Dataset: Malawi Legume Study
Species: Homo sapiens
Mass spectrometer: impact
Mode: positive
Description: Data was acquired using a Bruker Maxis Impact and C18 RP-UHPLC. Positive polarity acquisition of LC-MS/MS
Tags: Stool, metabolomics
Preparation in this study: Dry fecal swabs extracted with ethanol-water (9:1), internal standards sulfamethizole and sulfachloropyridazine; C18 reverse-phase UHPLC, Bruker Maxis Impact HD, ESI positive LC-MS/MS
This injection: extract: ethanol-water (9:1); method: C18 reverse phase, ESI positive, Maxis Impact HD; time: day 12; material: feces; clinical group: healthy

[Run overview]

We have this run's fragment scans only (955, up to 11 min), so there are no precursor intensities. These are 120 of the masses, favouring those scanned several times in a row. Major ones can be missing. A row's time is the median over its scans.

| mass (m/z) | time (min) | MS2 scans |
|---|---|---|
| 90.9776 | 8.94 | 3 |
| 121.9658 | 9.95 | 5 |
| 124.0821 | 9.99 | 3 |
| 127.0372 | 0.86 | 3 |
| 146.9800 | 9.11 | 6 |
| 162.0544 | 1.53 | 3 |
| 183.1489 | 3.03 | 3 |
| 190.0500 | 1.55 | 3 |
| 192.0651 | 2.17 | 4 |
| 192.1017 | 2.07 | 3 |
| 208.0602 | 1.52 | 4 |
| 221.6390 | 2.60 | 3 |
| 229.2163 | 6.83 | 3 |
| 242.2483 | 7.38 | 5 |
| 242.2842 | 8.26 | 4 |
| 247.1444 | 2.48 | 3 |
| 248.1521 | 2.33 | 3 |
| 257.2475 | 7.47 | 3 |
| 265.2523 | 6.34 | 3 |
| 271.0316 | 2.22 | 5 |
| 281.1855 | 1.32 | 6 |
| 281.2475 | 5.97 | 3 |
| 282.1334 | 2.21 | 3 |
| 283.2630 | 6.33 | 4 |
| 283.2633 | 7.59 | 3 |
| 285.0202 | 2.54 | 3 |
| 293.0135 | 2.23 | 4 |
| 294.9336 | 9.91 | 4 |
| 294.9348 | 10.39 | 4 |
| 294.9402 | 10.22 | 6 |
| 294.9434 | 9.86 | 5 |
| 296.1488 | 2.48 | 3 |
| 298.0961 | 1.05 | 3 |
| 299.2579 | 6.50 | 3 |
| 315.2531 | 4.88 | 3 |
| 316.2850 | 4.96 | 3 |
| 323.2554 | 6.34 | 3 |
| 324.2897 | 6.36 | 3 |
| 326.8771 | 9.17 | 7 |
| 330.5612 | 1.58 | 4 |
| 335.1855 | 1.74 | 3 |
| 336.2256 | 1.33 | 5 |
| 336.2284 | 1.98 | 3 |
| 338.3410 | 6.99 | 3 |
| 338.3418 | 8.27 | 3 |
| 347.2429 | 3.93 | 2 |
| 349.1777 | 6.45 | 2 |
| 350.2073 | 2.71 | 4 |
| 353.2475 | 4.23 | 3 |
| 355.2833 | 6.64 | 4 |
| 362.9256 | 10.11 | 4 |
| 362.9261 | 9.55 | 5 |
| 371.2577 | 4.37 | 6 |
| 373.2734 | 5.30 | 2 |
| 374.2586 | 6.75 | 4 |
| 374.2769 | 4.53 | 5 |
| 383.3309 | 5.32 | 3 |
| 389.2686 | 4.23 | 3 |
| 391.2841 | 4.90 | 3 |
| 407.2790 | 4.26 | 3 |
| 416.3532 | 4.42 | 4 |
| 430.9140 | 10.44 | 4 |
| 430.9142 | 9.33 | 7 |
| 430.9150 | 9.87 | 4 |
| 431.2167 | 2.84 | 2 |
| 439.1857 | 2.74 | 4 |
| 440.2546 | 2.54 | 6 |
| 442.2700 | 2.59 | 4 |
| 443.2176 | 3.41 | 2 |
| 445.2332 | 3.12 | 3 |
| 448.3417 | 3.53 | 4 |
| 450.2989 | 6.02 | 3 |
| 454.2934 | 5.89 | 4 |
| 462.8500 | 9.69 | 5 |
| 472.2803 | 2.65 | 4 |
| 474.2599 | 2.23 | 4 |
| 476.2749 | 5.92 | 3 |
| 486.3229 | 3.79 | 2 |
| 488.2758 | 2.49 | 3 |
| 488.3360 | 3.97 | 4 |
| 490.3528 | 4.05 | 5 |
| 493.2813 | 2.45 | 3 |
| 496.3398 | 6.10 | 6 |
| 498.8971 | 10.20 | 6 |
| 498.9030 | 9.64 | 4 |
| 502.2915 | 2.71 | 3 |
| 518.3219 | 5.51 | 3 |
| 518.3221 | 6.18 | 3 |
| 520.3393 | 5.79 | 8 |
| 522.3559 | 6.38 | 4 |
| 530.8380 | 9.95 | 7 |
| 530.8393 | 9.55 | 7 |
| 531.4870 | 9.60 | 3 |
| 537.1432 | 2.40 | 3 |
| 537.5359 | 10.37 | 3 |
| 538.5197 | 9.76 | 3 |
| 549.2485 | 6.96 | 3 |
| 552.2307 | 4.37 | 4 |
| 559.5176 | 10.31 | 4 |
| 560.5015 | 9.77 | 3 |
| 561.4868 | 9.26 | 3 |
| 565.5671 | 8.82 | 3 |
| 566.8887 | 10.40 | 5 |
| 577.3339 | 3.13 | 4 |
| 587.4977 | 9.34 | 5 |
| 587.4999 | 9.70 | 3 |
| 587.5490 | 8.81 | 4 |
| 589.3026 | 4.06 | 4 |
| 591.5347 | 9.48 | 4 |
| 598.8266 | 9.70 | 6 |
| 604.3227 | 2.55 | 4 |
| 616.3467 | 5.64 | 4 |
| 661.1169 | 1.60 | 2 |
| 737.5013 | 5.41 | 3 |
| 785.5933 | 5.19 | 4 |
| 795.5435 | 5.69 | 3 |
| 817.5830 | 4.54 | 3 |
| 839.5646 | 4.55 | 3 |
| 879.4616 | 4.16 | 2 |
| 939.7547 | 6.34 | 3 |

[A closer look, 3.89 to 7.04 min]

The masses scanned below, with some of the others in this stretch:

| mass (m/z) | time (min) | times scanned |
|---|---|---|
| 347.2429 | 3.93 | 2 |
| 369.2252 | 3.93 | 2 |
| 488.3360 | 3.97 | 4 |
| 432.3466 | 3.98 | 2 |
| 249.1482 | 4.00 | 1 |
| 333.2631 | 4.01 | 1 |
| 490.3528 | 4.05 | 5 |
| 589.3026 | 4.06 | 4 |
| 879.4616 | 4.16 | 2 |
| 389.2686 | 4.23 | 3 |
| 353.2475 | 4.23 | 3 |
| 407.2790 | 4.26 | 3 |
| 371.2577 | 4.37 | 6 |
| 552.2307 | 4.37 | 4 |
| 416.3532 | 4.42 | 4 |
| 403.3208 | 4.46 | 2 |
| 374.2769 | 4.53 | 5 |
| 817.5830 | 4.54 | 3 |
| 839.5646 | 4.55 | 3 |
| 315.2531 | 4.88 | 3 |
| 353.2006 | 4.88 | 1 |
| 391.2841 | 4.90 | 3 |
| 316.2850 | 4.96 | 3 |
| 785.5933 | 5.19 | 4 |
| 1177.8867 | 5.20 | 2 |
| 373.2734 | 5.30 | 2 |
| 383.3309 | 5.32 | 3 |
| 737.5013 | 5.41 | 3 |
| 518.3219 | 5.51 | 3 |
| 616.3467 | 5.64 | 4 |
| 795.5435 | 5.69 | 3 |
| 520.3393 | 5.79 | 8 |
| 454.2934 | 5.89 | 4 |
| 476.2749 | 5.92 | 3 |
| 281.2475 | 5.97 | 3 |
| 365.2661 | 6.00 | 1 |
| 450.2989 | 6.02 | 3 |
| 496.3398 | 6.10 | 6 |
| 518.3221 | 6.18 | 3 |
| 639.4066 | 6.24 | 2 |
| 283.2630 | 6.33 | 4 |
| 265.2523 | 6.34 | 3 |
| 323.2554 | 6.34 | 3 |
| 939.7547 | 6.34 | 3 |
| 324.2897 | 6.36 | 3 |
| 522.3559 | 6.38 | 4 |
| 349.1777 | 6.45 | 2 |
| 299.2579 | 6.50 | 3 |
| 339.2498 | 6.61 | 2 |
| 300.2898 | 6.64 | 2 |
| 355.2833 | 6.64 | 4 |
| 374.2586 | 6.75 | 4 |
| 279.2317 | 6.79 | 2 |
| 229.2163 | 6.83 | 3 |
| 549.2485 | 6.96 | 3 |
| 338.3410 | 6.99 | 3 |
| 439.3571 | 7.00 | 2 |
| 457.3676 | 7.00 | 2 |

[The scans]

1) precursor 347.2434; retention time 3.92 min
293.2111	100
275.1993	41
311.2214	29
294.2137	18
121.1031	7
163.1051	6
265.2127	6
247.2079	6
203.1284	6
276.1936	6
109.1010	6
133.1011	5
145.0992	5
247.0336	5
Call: C18H35O6+; most likely C18H34O6 as [M+H]+. No structure assigned. Confidence 0.92. Likely class: Fatty Acyls.
Candidates for C18H34O6 [M+H]+, with the chance of each: 0.43 Phloionic acid, O=C(O)CCCCCCCC(O)C(O)CCCCCCCC(=O)O; 0.03 CCCCCC(O)C(O)C1OC1C(O)CCCCCCCC(=O)O; 0.54 not listed
Annotated peaks: 311.2214 C18H31O4+ (loss of 2 H2O); 293.2111 C18H29O3+ (loss of 3 H2O); 275.1993 C18H27O2+; 203.1284 C10H19O4+; 133.1011 C10H13+; 109.1010 C8H13+

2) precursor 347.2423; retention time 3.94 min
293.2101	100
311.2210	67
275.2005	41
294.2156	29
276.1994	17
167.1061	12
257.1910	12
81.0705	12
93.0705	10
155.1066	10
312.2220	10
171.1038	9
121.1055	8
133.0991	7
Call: C18H35O6+; most likely C18H34O6 as [M+H]+. No structure assigned. Confidence 0.95. Likely class: Fatty Acyls.
Candidates for C18H34O6 [M+H]+, with the chance of each: 0.46 Phloionic acid, O=C(O)CCCCCCCC(O)C(O)CCCCCCCC(=O)O; 0.03 13-(2,3-dihydroxycyclopentyl)-6,7-dihydroxytridecanoic acid, O=C(O)CCCCC(O)C(O)CCCCCCC1CCC(O)C1O; 0.51 not listed
Annotated peaks: 311.2210 C18H31O4+ (loss of 2 H2O); 293.2101 C18H29O3+ (loss of 3 H2O); 275.2005 C18H27O2+; 257.1910 C18H25O+; 167.1061 C10H15O2+; 155.1066 C9H15O2+; 93.0705 C7H9+; 81.0705 C6H9+

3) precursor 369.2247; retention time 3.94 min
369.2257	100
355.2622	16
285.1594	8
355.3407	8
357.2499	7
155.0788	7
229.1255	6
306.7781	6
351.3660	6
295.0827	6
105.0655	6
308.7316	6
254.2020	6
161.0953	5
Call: Elutes with scan 1, and the two masses fit one molecule, C18H34O6, as [M+H]+ there and [M+Na]+ here. That would make the ion C18H34NaO6+.

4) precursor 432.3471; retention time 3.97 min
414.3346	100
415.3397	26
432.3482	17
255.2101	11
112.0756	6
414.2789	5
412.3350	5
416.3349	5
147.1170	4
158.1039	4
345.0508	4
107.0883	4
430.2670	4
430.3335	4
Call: Composition C27H46NO3+; not identified further. Confidence 0.99.
Annotated peaks: 432.3482 C27H46NO3+ (precursor); 414.3346 C27H44NO2+ (loss of H2O); 255.2101 C19H27+; 147.1170 C11H15+; 112.0756 C6H10NO+

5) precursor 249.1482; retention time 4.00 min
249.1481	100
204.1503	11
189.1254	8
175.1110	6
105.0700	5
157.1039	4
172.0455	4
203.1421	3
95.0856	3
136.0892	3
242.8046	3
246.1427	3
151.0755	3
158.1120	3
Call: Composition C15H21O3+; not identified further.

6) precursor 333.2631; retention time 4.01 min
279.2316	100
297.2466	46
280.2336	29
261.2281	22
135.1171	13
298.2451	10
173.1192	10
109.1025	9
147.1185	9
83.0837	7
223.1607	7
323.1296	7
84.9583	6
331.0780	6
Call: C18H37O5+; most likely C18H36O5 as [M+H]+. No structure assigned. Confidence 0.91. Likely class: Fatty Acyls.
Annotated peaks: 279.2316 C18H31O2+ (loss of 3 H2O); 135.1171 C10H15+; 109.1025 C8H13+

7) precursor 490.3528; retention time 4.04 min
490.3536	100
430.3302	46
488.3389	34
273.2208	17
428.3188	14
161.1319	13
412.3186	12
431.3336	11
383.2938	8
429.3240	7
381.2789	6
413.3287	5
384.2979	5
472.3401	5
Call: Tentative composition C29H48NO5+. Confidence 0.88. Likely class: Steroids and steroid derivatives.
Annotated peaks: 490.3536 C29H48NO5+ (precursor); 472.3401 C29H46NO4+ (loss of H2O); 430.3302 C27H44NO3+ (loss of C2H4O2); 428.3188 C27H42NO3+ (loss of C2H6O2); 383.2938 C26H39O2+; 381.2789 C26H37O2+; 273.2208 C19H29O+; 161.1319 C12H17+

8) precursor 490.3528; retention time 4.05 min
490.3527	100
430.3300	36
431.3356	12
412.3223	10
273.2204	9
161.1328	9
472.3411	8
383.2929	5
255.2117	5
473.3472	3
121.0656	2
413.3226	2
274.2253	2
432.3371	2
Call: C29H48NO5+; most likely C29H47NO5 as [M+H]+. No structure assigned. Confidence 0.94. Likely class: Steroids and steroid derivatives.
Candidates for C29H47NO5 [M+H]+, with the chance of each: 0.15 CC(=O)OC1CC(CO)CNC12OC1CC3C4CCC5CC(O)CCC5(C)C4CCC3(C)C1C2C (in silico); 0.03 CC(=O)OC1CCC2(C)C(CCC3C2CCC2(C)C3CC3OC4(NCC(CO)CC4O)C(C)C32)C1 (in silico); 0.82 not listed
Annotated peaks: 490.3527 C29H48NO5+ (precursor); 472.3411 C29H46NO4+ (loss of H2O); 430.3300 C27H44NO3+ (loss of C2H4O2); 412.3223 C27H42NO2+ (loss of C2H6O3); 383.2929 C26H39O2+; 273.2204 C19H29O+; 255.2117 C19H27+; 161.1328 C12H17+; 121.0656 C8H9O+

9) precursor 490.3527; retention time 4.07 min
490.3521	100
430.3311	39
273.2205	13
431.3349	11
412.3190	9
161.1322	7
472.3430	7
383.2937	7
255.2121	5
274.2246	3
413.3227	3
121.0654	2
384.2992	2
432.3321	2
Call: C29H48NO5+; most likely C29H47NO5 as [M+H]+. No structure assigned. Confidence 0.94. Likely class: Steroids and steroid derivatives.
Candidates for C29H47NO5 [M+H]+, with the chance of each: 0.15 CC(=O)OC1CC(CO)CNC12OC1CC3C4CCC5CC(O)CCC5(C)C4CCC3(C)C1C2C (in silico); 0.03 CC(=O)OC1CCC2(C)C(CCC3C2CCC2(C)C3CC3OC4(NCC(CO)CC4O)C(C)C32)C1 (in silico); 0.82 not listed
Annotated peaks: 490.3521 C29H48NO5+ (precursor); 472.3430 C29H46NO4+ (loss of H2O); 430.3311 C27H44NO3+ (loss of C2H4O2); 383.2937 C26H39O2+; 273.2205 C19H29O+; 255.2121 C19H27+; 161.1322 C12H17+; 121.0654 C8H9O+

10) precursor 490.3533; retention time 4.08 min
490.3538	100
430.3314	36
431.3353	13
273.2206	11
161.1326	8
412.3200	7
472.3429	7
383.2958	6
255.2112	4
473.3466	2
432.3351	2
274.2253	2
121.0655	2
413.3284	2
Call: C29H48NO5+; most likely C29H47NO5 as [M+H]+. No structure assigned. Confidence 0.94. Likely class: Steroids and steroid derivatives.
Candidates for C29H47NO5 [M+H]+, with the chance of each: 0.15 CC(=O)OC1CC(CO)CNC12OC1CC3C4CCC5CC(O)CCC5(C)C4CCC3(C)C1C2C (in silico); 0.03 CC(=O)OC1CCC2(C)C(CCC3C2CCC2(C)C3CC3OC4(NCC(CO)CC4O)C(C)C32)C1 (in silico); 0.82 not listed
Annotated peaks: 490.3538 C29H48NO5+ (precursor); 472.3429 C29H46NO4+ (loss of H2O); 430.3314 C27H44NO3+ (loss of C2H4O2); 413.3284 C24H45O5+ (loss of C5H3N); 412.3200 C27H42NO2+ (loss of C2H6O3); 383.2958 C26H39O2+; 273.2206 C19H29O+; 255.2112 C19H27+; 161.1326 C12H17+; 121.0655 C8H9O+

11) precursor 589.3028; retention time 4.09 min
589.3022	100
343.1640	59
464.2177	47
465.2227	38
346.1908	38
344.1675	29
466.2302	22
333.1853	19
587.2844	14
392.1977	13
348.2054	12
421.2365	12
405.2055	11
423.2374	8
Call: C33H41N4O6+; most likely C33H40N4O6 as [M+H]+. No structure assigned. Confidence 0.93. Likely class: Tetrapyrroles and derivatives.
Candidates for C33H40N4O6 [M+H]+, with the chance of each: 0.12 CC=C1C(=Cc2[nH]c(C=C3N=C(CC4NC(=O)C(CC)=C4C)C(C)=C3CCC(=O)O)c(CCC(=O)O)c2C)NC(=O)C1C (in silico); 0.88 not listed
Annotated peaks: 589.3022 C33H41N4O6+ (precursor); 466.2302 C26H32N3O5+; 464.2177 C26H30N3O5+; 423.2374 C24H31N4O3+; 392.1977 C23H26N3O3+; 348.2054 C22H26N3O+; 346.1908 C22H24N3O+; 333.1853 C23H25O2+

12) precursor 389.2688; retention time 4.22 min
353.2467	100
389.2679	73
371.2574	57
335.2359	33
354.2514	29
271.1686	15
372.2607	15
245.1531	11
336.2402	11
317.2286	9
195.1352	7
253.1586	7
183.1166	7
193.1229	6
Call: Composition C24H37O4+; not identified further. Confidence 1.00. Likely class: Steroids and steroid derivatives.
Annotated peaks: 389.2679 C24H37O4+ (precursor); 371.2574 C24H35O3+ (loss of H2O); 353.2467 C24H33O2+ (loss of 2 H2O); 335.2359 C24H31O+ (loss of 3 H2O); 317.2286 C24H29+; 271.1686 C18H23O2+; 245.1531 C16H21O2+; 193.1229 C12H17O2+; 183.1166 C14H15+

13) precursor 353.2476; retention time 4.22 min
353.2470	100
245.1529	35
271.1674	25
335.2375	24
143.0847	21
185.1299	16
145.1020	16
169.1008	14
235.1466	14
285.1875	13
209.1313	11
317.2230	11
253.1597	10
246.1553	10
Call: Composition C24H33O2+; not identified further. Confidence 1.00. Likely class: Steroids and steroid derivatives. Possibly formed in the source.
Annotated peaks: 353.2470 C24H33O2+ (precursor); 335.2375 C24H31O+ (loss of H2O); 271.1674 C18H23O2+ (loss of C6H10); 253.1597 C18H21O+; 245.1529 C16H21O2+; 235.1466 C18H19+; 209.1313 C16H17+; 169.1008 C13H13+; 145.1020 C11H13+; 143.0847 C11H11+

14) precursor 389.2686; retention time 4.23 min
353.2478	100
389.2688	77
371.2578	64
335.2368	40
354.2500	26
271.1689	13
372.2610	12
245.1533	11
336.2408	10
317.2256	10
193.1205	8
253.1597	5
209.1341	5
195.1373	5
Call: Composition C24H37O4+; not identified further. Confidence 1.00. Likely class: Steroids and steroid derivatives.
Annotated peaks: 389.2688 C24H37O4+ (precursor); 371.2578 C24H35O3+ (loss of H2O); 353.2478 C24H33O2+ (loss of 2 H2O); 335.2368 C24H31O+ (loss of 3 H2O); 317.2256 C24H29+; 271.1689 C18H23O2+; 245.1533 C16H21O2+; 209.1341 C16H17+; 195.1373 C12H19O2+

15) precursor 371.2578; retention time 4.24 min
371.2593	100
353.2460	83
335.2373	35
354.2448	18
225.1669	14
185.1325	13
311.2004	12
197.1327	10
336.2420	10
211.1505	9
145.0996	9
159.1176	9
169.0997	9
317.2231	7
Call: Composition C24H35O3+; not identified further. Confidence 1.00. Likely class: Steroids and steroid derivatives.
Candidates, with the chance of each: 0.25 7-Ketodeoxycholic acid, CC(CCC(=O)O)C1CCC2C3C(=O)CC4CC(O)CCC4(C)C3CC(O)C12C as [M+H-2H2O]+; 0.05 3-Oxo-5beta-chola-7,11-dien-24-oic Acid, CC(CCC(=O)O)C1CCC2C3=CCC4CC(=O)CCC4(C)C3C=CC21C as [M+H]+; 0.04 CC(CCC(=O)O)C1CCC2C3C(=O)CC4CC(O)CCC4(C)C3C(O)CC12C as [M+H-2H2O]+; 0.04 CC(CCC(=O)O)C1CCC2C3CCC4CC(O)CC(=O)C4(C)C3CC(O)C12C as [M+H-2H2O]+; 0.62 not listed
Annotated peaks: 371.2593 C24H35O3+ (precursor); 353.2460 C24H33O2+ (loss of H2O); 335.2373 C24H31O+ (loss of 2 H2O); 311.2004 C21H27O2+ (loss of C3H8O); 197.1327 C15H17+; 185.1325 C14H17+; 159.1176 C12H15+

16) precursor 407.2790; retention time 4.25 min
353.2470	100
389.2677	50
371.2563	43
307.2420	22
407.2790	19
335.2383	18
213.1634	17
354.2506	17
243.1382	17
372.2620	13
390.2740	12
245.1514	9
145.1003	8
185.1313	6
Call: [M+H]+ of C24H38O5. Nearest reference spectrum 3-alpha-7-beta-12-keto, CC(CCC(=O)O)C1CCC2C3C(O)CC4CC(O)CCC4(C)C3CC(=O)C12C; the fit is partial, so an isomer is as likely. Compound class: Steroids and steroid derivatives.
Annotated peaks: 407.2790 C24H39O5+ (precursor); 389.2677 C24H37O4+ (loss of H2O); 353.2470 C24H33O2+ (loss of 3 H2O); 335.2383 C24H31O+; 307.2420 C23H31+; 213.1634 C16H21+; 185.1313 C14H17+; 145.1003 C11H13+

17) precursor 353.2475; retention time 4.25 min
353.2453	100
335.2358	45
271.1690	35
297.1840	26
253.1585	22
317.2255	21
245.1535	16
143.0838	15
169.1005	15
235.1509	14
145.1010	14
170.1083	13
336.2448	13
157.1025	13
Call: Composition C24H33O2+; not identified further. Confidence 1.00. Likely class: Steroids and steroid derivatives. Possibly formed in the source.
Annotated peaks: 353.2453 C24H33O2+ (precursor); 335.2358 C24H31O+ (loss of H2O); 317.2255 C24H29+ (loss of 2 H2O); 297.1840 C20H25O2+ (loss of C4H8); 271.1690 C18H23O2+ (loss of C6H10); 253.1585 C18H21O+; 245.1535 C16H21O2+; 169.1005 C13H13+; 157.1025 C12H13+; 145.1010 C11H13+

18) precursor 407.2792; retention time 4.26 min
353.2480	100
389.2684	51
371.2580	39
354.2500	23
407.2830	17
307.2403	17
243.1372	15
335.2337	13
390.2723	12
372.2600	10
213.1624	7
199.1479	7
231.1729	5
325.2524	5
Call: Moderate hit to 3-alpha-7-beta-12-keto, CC(CCC(=O)O)C1CCC2C3C(O)CC4CC(O)CCC4(C)C3CC(=O)C12C; C24H38O5 as [M+H]+. The formula is firmer than the structure. Alternative with the same formula: 7-Ketodeoxycholic acid (CC(CCC(=O)O)C1CCC2C3C(=O)CC4CC(O)CCC4(C)C3CC(O)C12C). Class: Steroids and steroid derivatives.
Annotated peaks: 407.2830 C24H39O5+ (precursor); 389.2684 C24H37O4+ (loss of H2O); 371.2580 C24H35O3+ (loss of 2 H2O); 353.2480 C24H33O2+ (loss of 3 H2O); 325.2524 C23H33O+; 307.2403 C23H31+; 231.1729 C16H23O+; 213.1624 C16H21+; 199.1479 C15H19+

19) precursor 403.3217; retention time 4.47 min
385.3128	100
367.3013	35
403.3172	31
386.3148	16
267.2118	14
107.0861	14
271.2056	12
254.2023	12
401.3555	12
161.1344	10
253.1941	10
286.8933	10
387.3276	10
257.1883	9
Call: Composition C26H43O3+; not identified further. Confidence 0.94.
Annotated peaks: 403.3172 C26H43O3+ (precursor); 385.3128 C26H41O2+ (loss of H2O); 367.3013 C26H39O+ (loss of 2 H2O); 271.2056 C19H27O+; 257.1883 C18H25O+; 107.0861 C8H11+

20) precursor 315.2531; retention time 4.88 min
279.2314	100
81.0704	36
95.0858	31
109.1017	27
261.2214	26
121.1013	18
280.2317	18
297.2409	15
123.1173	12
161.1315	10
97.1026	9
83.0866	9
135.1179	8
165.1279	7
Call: Composition C18H35O4+; not identified further. Confidence 1.00.
Annotated peaks: 297.2409 C18H33O3+ (loss of H2O); 279.2314 C18H31O2+ (loss of 2 H2O); 261.2214 C18H29O+ (loss of 3 H2O); 165.1279 C11H17O+; 161.1315 C12H17+; 135.1179 C10H15+; 123.1173 C9H15+; 121.1013 C9H13+; 109.1017 C8H13+; 95.0858 C7H11+; 83.0866 C6H11+; 81.0704 C6H9+

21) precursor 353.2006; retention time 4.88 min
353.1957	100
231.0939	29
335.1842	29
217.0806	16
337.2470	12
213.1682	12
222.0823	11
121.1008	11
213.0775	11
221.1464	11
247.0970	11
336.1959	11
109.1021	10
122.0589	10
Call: Fragments with one fitting formula: 109.1021 C8H13+.

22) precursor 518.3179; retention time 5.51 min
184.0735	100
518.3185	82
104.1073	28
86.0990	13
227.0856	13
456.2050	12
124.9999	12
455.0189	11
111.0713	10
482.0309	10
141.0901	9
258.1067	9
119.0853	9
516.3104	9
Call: Tentative composition C24H50NNaO7P+. A better scan would help confirm this. Confidence 0.72.
Annotated peaks: 518.3185 C24H50NNaO7P+ (precursor); 141.0901 C8H13O2+; 119.0853 C9H11+; 104.1073 C5H14NO+

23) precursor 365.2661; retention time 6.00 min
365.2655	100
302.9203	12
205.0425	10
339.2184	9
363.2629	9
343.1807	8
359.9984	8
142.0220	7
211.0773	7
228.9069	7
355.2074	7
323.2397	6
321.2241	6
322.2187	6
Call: Tentative composition C20H38NaO4+. Another ion of the same compound would help confirm this.

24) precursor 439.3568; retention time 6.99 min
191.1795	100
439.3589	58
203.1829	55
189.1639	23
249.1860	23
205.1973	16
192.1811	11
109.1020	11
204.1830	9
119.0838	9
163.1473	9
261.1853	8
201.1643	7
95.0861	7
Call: Composition C30H47O2+; not identified further. Confidence 1.00. Likely class: Prenol lipids.
Annotated peaks: 439.3589 C30H47O2+ (precursor); 261.1853 C17H25O2+; 249.1860 C16H25O2+; 201.1643 C15H21+; 191.1795 C14H23+; 189.1639 C14H21+; 163.1473 C12H19+; 109.1020 C8H13+; 95.0861 C7H11+

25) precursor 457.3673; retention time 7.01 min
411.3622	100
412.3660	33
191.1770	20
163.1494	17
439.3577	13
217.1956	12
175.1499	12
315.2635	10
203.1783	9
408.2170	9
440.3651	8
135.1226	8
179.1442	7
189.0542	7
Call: Composition C30H49O3+; not identified further. Confidence 1.00. Likely class: Prenol lipids.
Candidates for C30H48O3 [M+H]+, with the chance of each: 0.20 Betulinic Acid, C=C(C)C1CCC2(C(=O)O)CCC3(C)C(CCC4C5(C)CCC(O)C(C)(C)C5CCC43C)C12; 0.03 Oleanolic acid, CC1(C)CCC2(C(=O)O)CCC3(C)C(=CCC4C5(C)CCC(O)C(C)(C)C5CCC43C)C2C1; 0.77 not listed
Annotated peaks: 439.3577 C30H47O2+ (loss of H2O); 411.3622 C29H47O+ (loss of CH2O2); 217.1956 C16H25+; 203.1783 C15H23+; 189.0542 C11H9O3+; 179.1442 C12H19O+; 163.1494 C12H19+

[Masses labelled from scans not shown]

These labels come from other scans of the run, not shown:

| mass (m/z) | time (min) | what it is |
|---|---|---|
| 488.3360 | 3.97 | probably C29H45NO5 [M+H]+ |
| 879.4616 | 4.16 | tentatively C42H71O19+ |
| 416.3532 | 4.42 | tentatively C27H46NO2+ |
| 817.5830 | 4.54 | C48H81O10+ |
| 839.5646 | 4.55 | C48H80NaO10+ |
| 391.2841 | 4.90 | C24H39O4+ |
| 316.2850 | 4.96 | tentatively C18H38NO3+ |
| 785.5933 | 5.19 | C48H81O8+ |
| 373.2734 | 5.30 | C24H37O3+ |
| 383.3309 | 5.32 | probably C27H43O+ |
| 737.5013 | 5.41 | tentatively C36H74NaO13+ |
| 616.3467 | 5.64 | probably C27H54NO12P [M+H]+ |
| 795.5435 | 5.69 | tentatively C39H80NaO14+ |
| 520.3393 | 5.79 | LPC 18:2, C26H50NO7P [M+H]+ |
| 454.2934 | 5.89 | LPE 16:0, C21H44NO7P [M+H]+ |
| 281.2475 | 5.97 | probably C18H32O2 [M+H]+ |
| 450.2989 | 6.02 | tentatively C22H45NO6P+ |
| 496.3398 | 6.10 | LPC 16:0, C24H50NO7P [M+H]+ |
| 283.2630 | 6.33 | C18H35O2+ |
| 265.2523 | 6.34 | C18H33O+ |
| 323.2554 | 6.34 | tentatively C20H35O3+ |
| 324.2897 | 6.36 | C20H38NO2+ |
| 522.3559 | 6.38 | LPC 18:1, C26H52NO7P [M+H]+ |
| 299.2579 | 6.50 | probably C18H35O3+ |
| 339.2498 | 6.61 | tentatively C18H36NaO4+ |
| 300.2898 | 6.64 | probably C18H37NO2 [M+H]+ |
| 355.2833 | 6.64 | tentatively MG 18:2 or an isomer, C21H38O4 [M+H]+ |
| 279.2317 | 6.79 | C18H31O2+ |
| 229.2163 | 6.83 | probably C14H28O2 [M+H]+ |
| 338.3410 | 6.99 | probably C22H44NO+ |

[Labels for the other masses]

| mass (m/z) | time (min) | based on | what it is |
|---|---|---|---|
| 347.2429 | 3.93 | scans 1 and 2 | probably C18H34O6 [M+H]+ |
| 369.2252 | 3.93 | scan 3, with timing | probably [M+Na]+ of the molecule that gives 347.2429 (C18H34O6) |
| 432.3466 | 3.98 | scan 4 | C27H46NO3+ |
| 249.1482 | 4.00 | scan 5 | probably C15H21O3+ |
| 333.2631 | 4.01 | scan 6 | probably C18H36O5 [M+H]+ |
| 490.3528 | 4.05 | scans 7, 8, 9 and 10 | probably C29H47NO5 [M+H]+ |
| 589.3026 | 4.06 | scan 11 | probably C33H40N4O6 [M+H]+ |
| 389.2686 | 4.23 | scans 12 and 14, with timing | probably [M+H-H2O]+ of the molecule that gives 407.2790 (tentatively 3-alpha-7-beta-12-keto or an isomer) |
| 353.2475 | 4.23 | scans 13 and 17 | C24H33O2+ |
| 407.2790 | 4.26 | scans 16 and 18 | tentatively 3-alpha-7-beta-12-keto or an isomer, C24H38O5 [M+H]+ |
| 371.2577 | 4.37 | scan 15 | C24H35O3+ |
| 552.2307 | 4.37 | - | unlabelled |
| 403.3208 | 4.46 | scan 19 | C26H43O3+ |
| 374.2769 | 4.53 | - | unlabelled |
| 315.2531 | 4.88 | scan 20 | C18H35O4+ |
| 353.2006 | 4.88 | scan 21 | unlabelled |
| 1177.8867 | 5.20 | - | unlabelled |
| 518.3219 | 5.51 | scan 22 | tentatively C24H50NNaO7P+ |
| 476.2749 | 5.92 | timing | probably [M+Na]+ of the molecule that gives 454.2934 (LPE 16:0) |
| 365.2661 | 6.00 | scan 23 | tentatively C20H38NaO4+ |
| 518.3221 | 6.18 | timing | probably [M+Na]+ of the molecule that gives 496.3398 (LPC 16:0) |
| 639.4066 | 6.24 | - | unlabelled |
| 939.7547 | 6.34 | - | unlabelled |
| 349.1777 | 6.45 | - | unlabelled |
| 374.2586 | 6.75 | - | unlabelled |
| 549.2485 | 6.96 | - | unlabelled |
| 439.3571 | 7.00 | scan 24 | C30H47O2+ |
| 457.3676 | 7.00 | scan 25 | C30H49O3+ |

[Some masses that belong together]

- At 3.93 min, 2 masses probably come from one molecule, C18H34O6: 347.2429 [M+H]+ and 369.2252 [M+Na]+.
- At 4.26 min, 2 masses probably come from one molecule, tentatively 3-alpha-7-beta-12-keto or an isomer (C24H38O5): 407.2790 [M+H]+ and 389.2686 [M+H-H2O]+.
- At 5.89 min, 2 masses probably come from one molecule, LPE 16:0 (C21H44NO7P): 454.2934 [M+H]+ and 476.2749 [M+Na]+.
- At 6.10 min, 2 masses probably come from one molecule, LPC 16:0 (C24H50NO7P): 496.3398 [M+H]+ and 518.3221 [M+Na]+.